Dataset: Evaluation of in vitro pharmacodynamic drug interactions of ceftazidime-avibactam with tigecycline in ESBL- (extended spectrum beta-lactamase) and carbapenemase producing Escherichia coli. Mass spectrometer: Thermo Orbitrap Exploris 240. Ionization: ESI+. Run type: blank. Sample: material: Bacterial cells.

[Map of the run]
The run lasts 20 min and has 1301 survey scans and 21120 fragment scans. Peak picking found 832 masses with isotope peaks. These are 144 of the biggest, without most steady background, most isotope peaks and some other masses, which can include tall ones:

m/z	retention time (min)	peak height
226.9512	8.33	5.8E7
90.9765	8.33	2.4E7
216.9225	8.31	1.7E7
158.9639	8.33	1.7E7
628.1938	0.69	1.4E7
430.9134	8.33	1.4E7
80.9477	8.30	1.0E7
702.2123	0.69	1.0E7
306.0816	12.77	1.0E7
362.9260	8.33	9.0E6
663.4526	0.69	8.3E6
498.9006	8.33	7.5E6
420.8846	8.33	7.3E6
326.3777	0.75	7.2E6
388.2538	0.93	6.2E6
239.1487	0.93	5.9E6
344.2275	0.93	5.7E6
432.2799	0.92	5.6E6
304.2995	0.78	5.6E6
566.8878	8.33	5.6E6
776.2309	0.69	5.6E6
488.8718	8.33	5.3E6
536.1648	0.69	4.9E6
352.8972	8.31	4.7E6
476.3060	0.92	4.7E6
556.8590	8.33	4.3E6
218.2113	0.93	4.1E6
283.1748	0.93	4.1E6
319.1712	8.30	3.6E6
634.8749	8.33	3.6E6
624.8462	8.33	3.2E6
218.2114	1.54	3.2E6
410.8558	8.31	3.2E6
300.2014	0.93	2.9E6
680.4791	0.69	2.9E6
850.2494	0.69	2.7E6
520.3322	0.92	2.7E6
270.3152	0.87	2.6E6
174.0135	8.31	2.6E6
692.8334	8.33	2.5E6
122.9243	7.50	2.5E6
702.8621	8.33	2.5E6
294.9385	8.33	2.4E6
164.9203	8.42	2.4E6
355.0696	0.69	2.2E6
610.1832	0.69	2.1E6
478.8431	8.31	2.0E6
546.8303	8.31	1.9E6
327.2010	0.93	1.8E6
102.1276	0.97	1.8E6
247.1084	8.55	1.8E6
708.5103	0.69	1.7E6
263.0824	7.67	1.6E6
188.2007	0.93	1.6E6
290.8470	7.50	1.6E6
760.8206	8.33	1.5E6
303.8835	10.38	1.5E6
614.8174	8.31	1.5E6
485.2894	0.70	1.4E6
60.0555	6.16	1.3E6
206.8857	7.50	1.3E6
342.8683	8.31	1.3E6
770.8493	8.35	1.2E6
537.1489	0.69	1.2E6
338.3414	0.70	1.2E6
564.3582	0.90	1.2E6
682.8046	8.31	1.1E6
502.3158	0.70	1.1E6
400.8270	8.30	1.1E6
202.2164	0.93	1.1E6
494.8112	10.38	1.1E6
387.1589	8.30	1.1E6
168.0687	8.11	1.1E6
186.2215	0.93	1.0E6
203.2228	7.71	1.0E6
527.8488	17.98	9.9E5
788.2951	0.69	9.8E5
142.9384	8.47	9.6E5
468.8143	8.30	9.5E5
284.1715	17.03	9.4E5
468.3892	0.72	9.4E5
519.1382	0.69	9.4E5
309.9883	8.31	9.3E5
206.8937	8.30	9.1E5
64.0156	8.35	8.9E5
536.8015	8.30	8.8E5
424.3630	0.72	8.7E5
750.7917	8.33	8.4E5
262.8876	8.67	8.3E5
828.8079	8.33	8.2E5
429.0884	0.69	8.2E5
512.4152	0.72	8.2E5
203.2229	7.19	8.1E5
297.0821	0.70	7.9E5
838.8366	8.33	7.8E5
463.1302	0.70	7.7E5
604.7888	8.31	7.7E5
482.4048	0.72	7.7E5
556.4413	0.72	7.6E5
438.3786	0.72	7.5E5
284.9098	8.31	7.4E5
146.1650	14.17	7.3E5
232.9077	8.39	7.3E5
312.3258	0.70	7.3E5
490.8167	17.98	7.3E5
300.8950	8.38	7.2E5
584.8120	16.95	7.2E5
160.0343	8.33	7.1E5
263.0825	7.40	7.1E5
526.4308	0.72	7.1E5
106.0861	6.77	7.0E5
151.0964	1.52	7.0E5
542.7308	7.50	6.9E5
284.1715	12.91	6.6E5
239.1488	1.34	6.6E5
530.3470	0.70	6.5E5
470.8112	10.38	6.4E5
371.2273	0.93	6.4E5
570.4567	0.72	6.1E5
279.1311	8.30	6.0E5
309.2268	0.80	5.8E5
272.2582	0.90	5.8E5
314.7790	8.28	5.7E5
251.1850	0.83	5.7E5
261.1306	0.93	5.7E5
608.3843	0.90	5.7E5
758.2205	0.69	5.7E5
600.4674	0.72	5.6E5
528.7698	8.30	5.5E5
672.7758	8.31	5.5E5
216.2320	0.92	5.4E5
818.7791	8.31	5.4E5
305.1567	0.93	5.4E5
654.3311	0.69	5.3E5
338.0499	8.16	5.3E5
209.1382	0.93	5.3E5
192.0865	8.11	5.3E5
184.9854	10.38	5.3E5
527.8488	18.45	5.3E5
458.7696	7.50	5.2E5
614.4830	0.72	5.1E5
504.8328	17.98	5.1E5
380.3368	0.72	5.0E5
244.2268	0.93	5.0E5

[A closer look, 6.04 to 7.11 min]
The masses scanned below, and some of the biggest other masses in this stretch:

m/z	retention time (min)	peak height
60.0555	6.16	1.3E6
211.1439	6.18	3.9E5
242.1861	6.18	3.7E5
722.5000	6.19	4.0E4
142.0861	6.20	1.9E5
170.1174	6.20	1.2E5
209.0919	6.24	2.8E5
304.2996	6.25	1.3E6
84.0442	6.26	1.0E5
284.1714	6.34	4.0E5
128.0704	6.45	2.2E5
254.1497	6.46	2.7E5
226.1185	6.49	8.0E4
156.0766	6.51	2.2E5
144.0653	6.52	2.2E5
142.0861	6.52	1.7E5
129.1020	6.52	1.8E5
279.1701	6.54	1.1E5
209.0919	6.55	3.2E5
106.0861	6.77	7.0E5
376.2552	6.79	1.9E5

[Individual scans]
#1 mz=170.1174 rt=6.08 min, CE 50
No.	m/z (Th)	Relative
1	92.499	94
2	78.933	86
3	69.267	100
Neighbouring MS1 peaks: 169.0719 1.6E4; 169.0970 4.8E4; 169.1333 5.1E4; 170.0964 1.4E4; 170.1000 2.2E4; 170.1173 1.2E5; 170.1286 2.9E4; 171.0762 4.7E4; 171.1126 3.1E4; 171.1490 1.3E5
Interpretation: Ion formula probably C9H16NO2+. A better scan would help confirm this. Much of the strong signal is not assigned to this ion.

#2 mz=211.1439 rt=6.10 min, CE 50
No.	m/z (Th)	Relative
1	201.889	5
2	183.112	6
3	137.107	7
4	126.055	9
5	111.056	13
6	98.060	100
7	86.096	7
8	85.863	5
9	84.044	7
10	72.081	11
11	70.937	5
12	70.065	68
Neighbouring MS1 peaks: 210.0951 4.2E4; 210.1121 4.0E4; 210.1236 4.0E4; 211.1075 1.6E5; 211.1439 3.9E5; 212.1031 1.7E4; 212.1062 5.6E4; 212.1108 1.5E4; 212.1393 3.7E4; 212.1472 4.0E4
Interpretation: Ion formula C11H19N2O2+; adduct and structure open. Class: Carboxylic acids and derivatives.
Peaks:
70.065 = C4H8N+ (C7H11NO2 lost)
72.081 = C4H10N+ (C7H9NO2 lost)
84.044 = C4H6NO+ (C7H13NO lost)
86.096 = C5H12N+ (C6H7NO2 lost)
98.060 = C5H8NO+ (C6H11NO lost)
111.056 = C5H7N2O+ (C6H12O lost)
126.055 = C6H8NO2+ (C5H11N lost)
137.107 = C8H13N2+ (C3H6O2 lost)
183.112 = C9H15N2O2+ (C2H4 lost)

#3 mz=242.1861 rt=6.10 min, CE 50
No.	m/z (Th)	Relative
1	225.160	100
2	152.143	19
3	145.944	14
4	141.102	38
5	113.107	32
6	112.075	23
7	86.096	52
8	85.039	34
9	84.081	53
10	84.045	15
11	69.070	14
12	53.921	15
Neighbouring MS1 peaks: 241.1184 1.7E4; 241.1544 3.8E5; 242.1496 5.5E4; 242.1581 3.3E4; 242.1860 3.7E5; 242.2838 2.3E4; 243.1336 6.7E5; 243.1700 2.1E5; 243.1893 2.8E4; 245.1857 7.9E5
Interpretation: Ion formula C12H24N3O2+; adduct and structure open.
Peaks:
69.070 = C5H9+ (C7H15N3O2 lost)
84.045 = C4H6NO+ (C8H18N2O lost)
84.081 = C5H10N+ (C7H14N2O2 lost)
85.039 = C3H5N2O+ (C9H19NO lost)
86.096 = C5H12N+ (C7H12N2O2 lost)
112.075 = C6H10NO+ (C6H14N2O lost)
113.107 = C6H13N2+ (C6H11NO2 lost)
141.102 = C7H13N2O+ (C5H11NO lost)
152.143 = C10H18N+ (C2H6N2O2 lost)
225.160 = C12H21N2O2+ (NH3 lost)

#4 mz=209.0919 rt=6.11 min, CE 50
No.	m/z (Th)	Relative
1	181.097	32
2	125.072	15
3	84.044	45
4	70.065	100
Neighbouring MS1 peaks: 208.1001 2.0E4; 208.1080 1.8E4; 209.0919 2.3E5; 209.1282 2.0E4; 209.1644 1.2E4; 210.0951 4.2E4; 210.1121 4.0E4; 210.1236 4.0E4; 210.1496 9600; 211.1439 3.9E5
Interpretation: Ion formula C10H13N2O3+; adduct and structure open. Class: Carboxylic acids and derivatives.
Peaks:
70.065 = C4H8N+ (C6H5NO3 lost)
84.044 = C4H6NO+ (C6H7NO2 lost)
125.072 = C6H9N2O+ (C4H4O2 lost)
181.097 = C9H13N2O2+ (CO lost)
Structure candidates, most likely first:
0.21 1,7-diazatricyclo[7.3.0.03,7]dodecane-2,6,8-trione, O=C1C2CCC(=O)N2C(=O)C2CCCN12 as [M+H]+
0.10 Cyclo(Pro-Glu), O=C(O)CCC1NC(=O)C2CCCN2C1=O as [M+H-H2O]+
0.06 PyroGlu-Pro, O=C1CCC(C(=O)N2CCCC2C(=O)O)N1 as [M+H-H2O]+
0.63 other

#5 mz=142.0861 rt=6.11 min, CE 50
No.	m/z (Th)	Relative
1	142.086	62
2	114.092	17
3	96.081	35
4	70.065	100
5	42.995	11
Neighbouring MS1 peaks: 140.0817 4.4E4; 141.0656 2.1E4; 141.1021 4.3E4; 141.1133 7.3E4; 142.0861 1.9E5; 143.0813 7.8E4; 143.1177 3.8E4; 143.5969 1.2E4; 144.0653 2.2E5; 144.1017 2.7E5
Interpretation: Ion formula C7H12NO2+; adduct and structure open.
Peaks:
70.065 = C4H8N+ (C3H4O2 lost)
96.081 = C6H10N+ (CH2O2 lost)
114.092 = C6H12NO+ (CO lost)
142.086 = C7H12NO2+ precursor
Structure candidates for C7H11NO2 [M+H]+, most likely first:
0.14 CC1OC(=O)C2CCCN12
0.86 other

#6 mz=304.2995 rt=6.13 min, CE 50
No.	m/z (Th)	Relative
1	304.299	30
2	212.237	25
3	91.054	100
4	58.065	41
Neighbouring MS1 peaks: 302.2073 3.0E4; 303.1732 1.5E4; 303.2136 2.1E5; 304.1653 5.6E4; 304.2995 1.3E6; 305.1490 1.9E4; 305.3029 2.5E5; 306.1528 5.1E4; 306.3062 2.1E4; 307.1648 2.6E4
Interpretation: Ion formula C21H38N+; adduct and structure open. Class: Benzene and substituted derivatives.
Peaks:
58.065 = C3H8N+
91.054 = C7H7+
212.237 = C14H30N+ (C7H8 lost)
304.299 = C21H38N+ precursor

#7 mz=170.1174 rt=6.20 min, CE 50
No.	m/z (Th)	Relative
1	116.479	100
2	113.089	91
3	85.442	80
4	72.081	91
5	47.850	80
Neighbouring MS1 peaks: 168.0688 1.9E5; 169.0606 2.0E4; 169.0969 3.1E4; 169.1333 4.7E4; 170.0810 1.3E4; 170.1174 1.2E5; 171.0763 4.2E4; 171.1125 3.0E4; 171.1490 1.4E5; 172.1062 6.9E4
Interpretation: Ion formula C9H16NO2+; adduct and structure open. This ion alone may not settle the call. Much of the strong signal is not assigned to this ion.

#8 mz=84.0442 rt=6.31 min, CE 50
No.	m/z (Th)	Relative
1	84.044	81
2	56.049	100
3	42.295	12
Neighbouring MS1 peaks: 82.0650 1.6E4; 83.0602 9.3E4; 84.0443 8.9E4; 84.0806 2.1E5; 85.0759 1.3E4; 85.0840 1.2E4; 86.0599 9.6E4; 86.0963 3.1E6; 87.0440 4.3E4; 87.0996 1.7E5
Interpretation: Ion formula C4H6NO+; adduct and structure open. A better scan would help confirm this. The spectrum may be mixed.
Peaks:
56.049 = C3H6N+ (CO lost)
84.044 = C4H6NO+ precursor

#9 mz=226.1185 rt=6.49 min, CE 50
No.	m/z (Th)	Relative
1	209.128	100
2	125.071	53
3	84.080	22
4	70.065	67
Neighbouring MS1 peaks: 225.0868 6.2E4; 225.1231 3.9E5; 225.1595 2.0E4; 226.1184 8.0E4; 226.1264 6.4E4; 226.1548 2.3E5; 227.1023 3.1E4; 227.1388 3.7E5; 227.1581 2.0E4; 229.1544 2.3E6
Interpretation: Ion formula C10H16N3O3+; adduct and structure open. This ion alone may not settle the call. The spectrum may be mixed.
Peaks:
70.065 = C4H8N+ (C6H8N2O3 lost)
84.080 = C5H10N+ (C5H6N2O3 lost)
125.071 = C6H9N2O+ (C4H7NO2 lost)

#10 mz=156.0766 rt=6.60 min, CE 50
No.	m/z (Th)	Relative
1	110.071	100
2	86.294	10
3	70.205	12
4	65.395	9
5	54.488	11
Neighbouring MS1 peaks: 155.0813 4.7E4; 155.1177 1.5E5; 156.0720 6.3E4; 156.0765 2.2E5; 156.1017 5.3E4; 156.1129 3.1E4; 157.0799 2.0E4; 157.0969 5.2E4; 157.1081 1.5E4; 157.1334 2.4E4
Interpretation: [M+H]+ of C6H9N3O2, probably histidine, NC(Cc1c[nH]cn1)C(=O)O. Class: Carboxylic acids and derivatives. A better scan would help confirm this.
Peaks:
110.071 = C5H8N3+ histidine immonium
Structure candidates for C6H9N3O2 [M+H]+, most likely first:
0.84 histidine, NC(Cc1c[nH]cn1)C(=O)O
0.16 other

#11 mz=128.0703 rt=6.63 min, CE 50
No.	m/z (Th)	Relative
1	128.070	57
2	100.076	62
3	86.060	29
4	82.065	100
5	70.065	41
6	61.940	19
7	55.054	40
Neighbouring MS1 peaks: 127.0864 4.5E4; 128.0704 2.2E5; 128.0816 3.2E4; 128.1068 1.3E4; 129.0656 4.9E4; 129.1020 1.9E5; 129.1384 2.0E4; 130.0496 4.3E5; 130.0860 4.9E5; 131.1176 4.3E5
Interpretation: Ion formula C6H10NO2+; adduct and structure open.
Peaks:
55.054 = C4H7+ (C2H3NO2 lost)
70.065 = C4H8N+ (C2H2O2 lost)
82.065 = C5H8N+ (CH2O2 lost)
86.060 = C4H8NO+ (C2H2O lost)
100.076 = C5H10NO+ (CO lost)
128.070 = C6H10NO2+ precursor

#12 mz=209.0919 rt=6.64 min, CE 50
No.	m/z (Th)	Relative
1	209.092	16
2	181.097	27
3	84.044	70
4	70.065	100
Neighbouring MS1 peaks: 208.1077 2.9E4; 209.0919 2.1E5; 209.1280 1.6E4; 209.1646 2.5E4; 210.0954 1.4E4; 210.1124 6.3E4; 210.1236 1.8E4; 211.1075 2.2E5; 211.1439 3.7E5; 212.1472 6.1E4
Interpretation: Ion formula C10H13N2O3+; adduct and structure open. Class: Carboxylic acids and derivatives.
Peaks:
70.065 = C4H8N+ (C6H5NO3 lost)
84.044 = C4H6NO+ (C6H7NO2 lost)
181.097 = C9H13N2O2+ (CO lost)
209.092 = C10H13N2O3+ precursor
Structure candidates, most likely first:
0.21 1,7-diazatricyclo[7.3.0.03,7]dodecane-2,6,8-trione, O=C1C2CCC(=O)N2C(=O)C2CCCN12 as [M+H]+
0.10 Cyclo(Pro-Glu), O=C(O)CCC1NC(=O)C2CCCN2C1=O as [M+H-H2O]+
0.06 PyroGlu-Pro, O=C1CCC(C(=O)N2CCCC2C(=O)O)N1 as [M+H-H2O]+
0.63 other

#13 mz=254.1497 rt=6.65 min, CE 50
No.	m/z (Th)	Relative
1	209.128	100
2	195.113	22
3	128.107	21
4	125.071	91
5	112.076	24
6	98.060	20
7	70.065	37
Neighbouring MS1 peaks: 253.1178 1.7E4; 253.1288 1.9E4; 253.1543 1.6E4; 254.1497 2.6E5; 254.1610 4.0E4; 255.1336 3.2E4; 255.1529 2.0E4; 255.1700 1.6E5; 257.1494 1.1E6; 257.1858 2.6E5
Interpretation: Ion formula C12H20N3O3+; adduct and structure open. Class: Carboxylic acids and derivatives.
Peaks:
70.065 = C4H8N+ (C8H12N2O3 lost)
98.060 = C5H8NO+ (C7H12N2O2 lost)
112.076 = C6H10NO+ (C6H10N2O2 lost)
125.071 = C6H9N2O+ (C6H11NO2 lost)
128.107 = C7H14NO+ (C5H6N2O2 lost)
195.113 = C10H15N2O2+ (C2H5NO lost)
209.128 = C11H17N2O2+ (CH3NO lost)

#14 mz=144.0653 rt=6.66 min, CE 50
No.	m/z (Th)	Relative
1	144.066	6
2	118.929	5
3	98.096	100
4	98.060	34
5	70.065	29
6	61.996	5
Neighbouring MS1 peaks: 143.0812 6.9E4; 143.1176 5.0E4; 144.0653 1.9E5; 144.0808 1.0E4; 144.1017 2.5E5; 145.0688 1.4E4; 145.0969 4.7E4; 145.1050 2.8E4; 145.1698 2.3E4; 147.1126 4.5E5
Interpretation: Ion formula probably C6H10NO3+. Much of the strong signal is not assigned to this ion. The spectrum may be mixed.

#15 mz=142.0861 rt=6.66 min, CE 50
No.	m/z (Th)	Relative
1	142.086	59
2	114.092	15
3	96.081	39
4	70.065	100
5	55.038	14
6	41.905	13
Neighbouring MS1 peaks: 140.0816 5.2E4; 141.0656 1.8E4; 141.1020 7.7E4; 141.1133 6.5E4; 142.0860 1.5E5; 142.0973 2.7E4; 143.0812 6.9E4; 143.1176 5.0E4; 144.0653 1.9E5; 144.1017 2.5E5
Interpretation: Ion formula C7H12NO2+; adduct and structure open.
Peaks:
70.065 = C4H8N+ (C3H4O2 lost)
96.081 = C6H10N+ (CH2O2 lost)
114.092 = C6H12NO+ (CO lost)
142.086 = C7H12NO2+ precursor
Structure candidates for C7H11NO2 [M+H]+, most likely first:
0.14 CC1OC(=O)C2CCCN12
0.86 other

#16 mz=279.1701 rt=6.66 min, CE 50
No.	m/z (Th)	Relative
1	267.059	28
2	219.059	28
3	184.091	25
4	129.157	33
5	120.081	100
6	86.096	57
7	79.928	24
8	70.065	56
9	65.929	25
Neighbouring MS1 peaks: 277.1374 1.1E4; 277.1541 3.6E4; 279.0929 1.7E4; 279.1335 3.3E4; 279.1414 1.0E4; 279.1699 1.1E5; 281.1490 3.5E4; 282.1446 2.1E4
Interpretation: C15H23N2O3+; most likely C15H22N2O3 as [M+H]+. No structure assigned. Class: Carboxylic acids and derivatives. A better scan would help confirm this.
Peaks:
70.065 = C4H8N+
86.096 = C5H12N+ (C10H11NO3 lost)
120.081 = C8H10N+ (C7H13NO3 lost)
Structure candidates for C15H22N2O3 [M+H]+, most likely first:
0.15 H-Leu-Phe-OH, CC(C)CC(N)C(=O)NC(Cc1ccccc1)C(=O)O
0.03 2-(2-aminohexanoylamino)-3-phenylpropanoic acid, CCCCC(N)C(=O)NC(Cc1ccccc1)C(=O)O
0.82 other

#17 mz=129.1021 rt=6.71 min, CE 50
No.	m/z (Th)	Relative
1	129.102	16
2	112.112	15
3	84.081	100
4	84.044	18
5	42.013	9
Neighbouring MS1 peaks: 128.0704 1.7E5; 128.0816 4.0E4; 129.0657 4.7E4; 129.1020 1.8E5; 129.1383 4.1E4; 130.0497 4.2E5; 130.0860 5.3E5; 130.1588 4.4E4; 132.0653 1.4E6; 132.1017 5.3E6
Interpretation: C6H13N2O+; most likely C6H12N2O as [M+H]+. No structure assigned.
Peaks:
84.044 = C4H6NO+ (C2H7N lost)
84.081 = C5H10N+ (CH3NO lost)
129.102 = C6H13N2O+ precursor
Structure candidates for C6H12N2O [M+H]+, most likely first:
0.13 NC1CCCCNC1=O
0.87 other

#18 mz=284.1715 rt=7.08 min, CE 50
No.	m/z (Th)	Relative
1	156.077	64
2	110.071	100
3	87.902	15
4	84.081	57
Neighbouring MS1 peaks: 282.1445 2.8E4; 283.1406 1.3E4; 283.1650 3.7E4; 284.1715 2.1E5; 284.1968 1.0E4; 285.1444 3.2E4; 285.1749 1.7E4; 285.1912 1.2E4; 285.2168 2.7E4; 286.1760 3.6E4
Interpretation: Likely lysylhistidine, NCCCCC(N)C(=O)NC(Cc1cnc[nH]1)C(=O)O or a close isomer (C12H21N5O3, [M+H]+). Class: Carboxylic acids and derivatives.
Peaks:
84.081 = C5H10N+
110.071 = C5H8N3+ (C7H14N2O3 lost)
156.077 = C6H10N3O2+ (C6H12N2O lost)

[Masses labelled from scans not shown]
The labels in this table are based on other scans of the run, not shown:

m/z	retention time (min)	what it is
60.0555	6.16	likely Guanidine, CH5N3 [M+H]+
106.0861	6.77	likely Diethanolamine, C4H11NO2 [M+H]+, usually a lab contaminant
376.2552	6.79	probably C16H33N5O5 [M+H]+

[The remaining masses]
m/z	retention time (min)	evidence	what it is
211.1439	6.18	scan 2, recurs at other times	C11H19N2O2+ (perhaps background, or a peak's tail)
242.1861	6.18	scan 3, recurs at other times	C12H24N3O2+ (perhaps background, or a peak's tail)
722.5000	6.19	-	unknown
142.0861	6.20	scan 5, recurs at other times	C7H12NO2+ (perhaps background, or a peak's tail)
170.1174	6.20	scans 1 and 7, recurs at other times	tentatively C9H16NO2+ (the spectrum may be mixed) (perhaps background, or a peak's tail)
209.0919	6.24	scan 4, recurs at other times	C10H13N2O3+ (perhaps background, or a peak's tail)
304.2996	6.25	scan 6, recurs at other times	C21H38N+ (perhaps background, or a peak's tail)
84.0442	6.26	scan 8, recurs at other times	probably C4H6NO+ (the spectrum may be mixed) (perhaps background, or a peak's tail)
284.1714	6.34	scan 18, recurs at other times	likely lysylhistidine or an isomer, C12H21N5O3 [M+H]+ (perhaps background, or a peak's tail)
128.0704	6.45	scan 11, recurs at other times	C6H10NO2+ (perhaps background, or a peak's tail)
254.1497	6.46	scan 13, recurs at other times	C12H20N3O3+ (perhaps background, or a peak's tail)
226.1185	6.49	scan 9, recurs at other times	probably C10H16N3O3+ (the spectrum may be mixed) (perhaps background, or a peak's tail)
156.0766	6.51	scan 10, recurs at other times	likely histidine, C6H9N3O2 [M+H]+ (perhaps background, or a peak's tail)
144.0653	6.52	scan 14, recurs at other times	tentatively C6H10NO3+ (the spectrum may be mixed) (perhaps background, or a peak's tail)
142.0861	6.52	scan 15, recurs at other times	C7H12NO2+ (perhaps background, or a peak's tail)
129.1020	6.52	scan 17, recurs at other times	probably C6H12N2O [M+H]+ (perhaps background, or a peak's tail)
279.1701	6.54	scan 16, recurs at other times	probably C15H22N2O3 [M+H]+ (perhaps background, or a peak's tail)
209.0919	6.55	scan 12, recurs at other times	C10H13N2O3+ (perhaps background, or a peak's tail)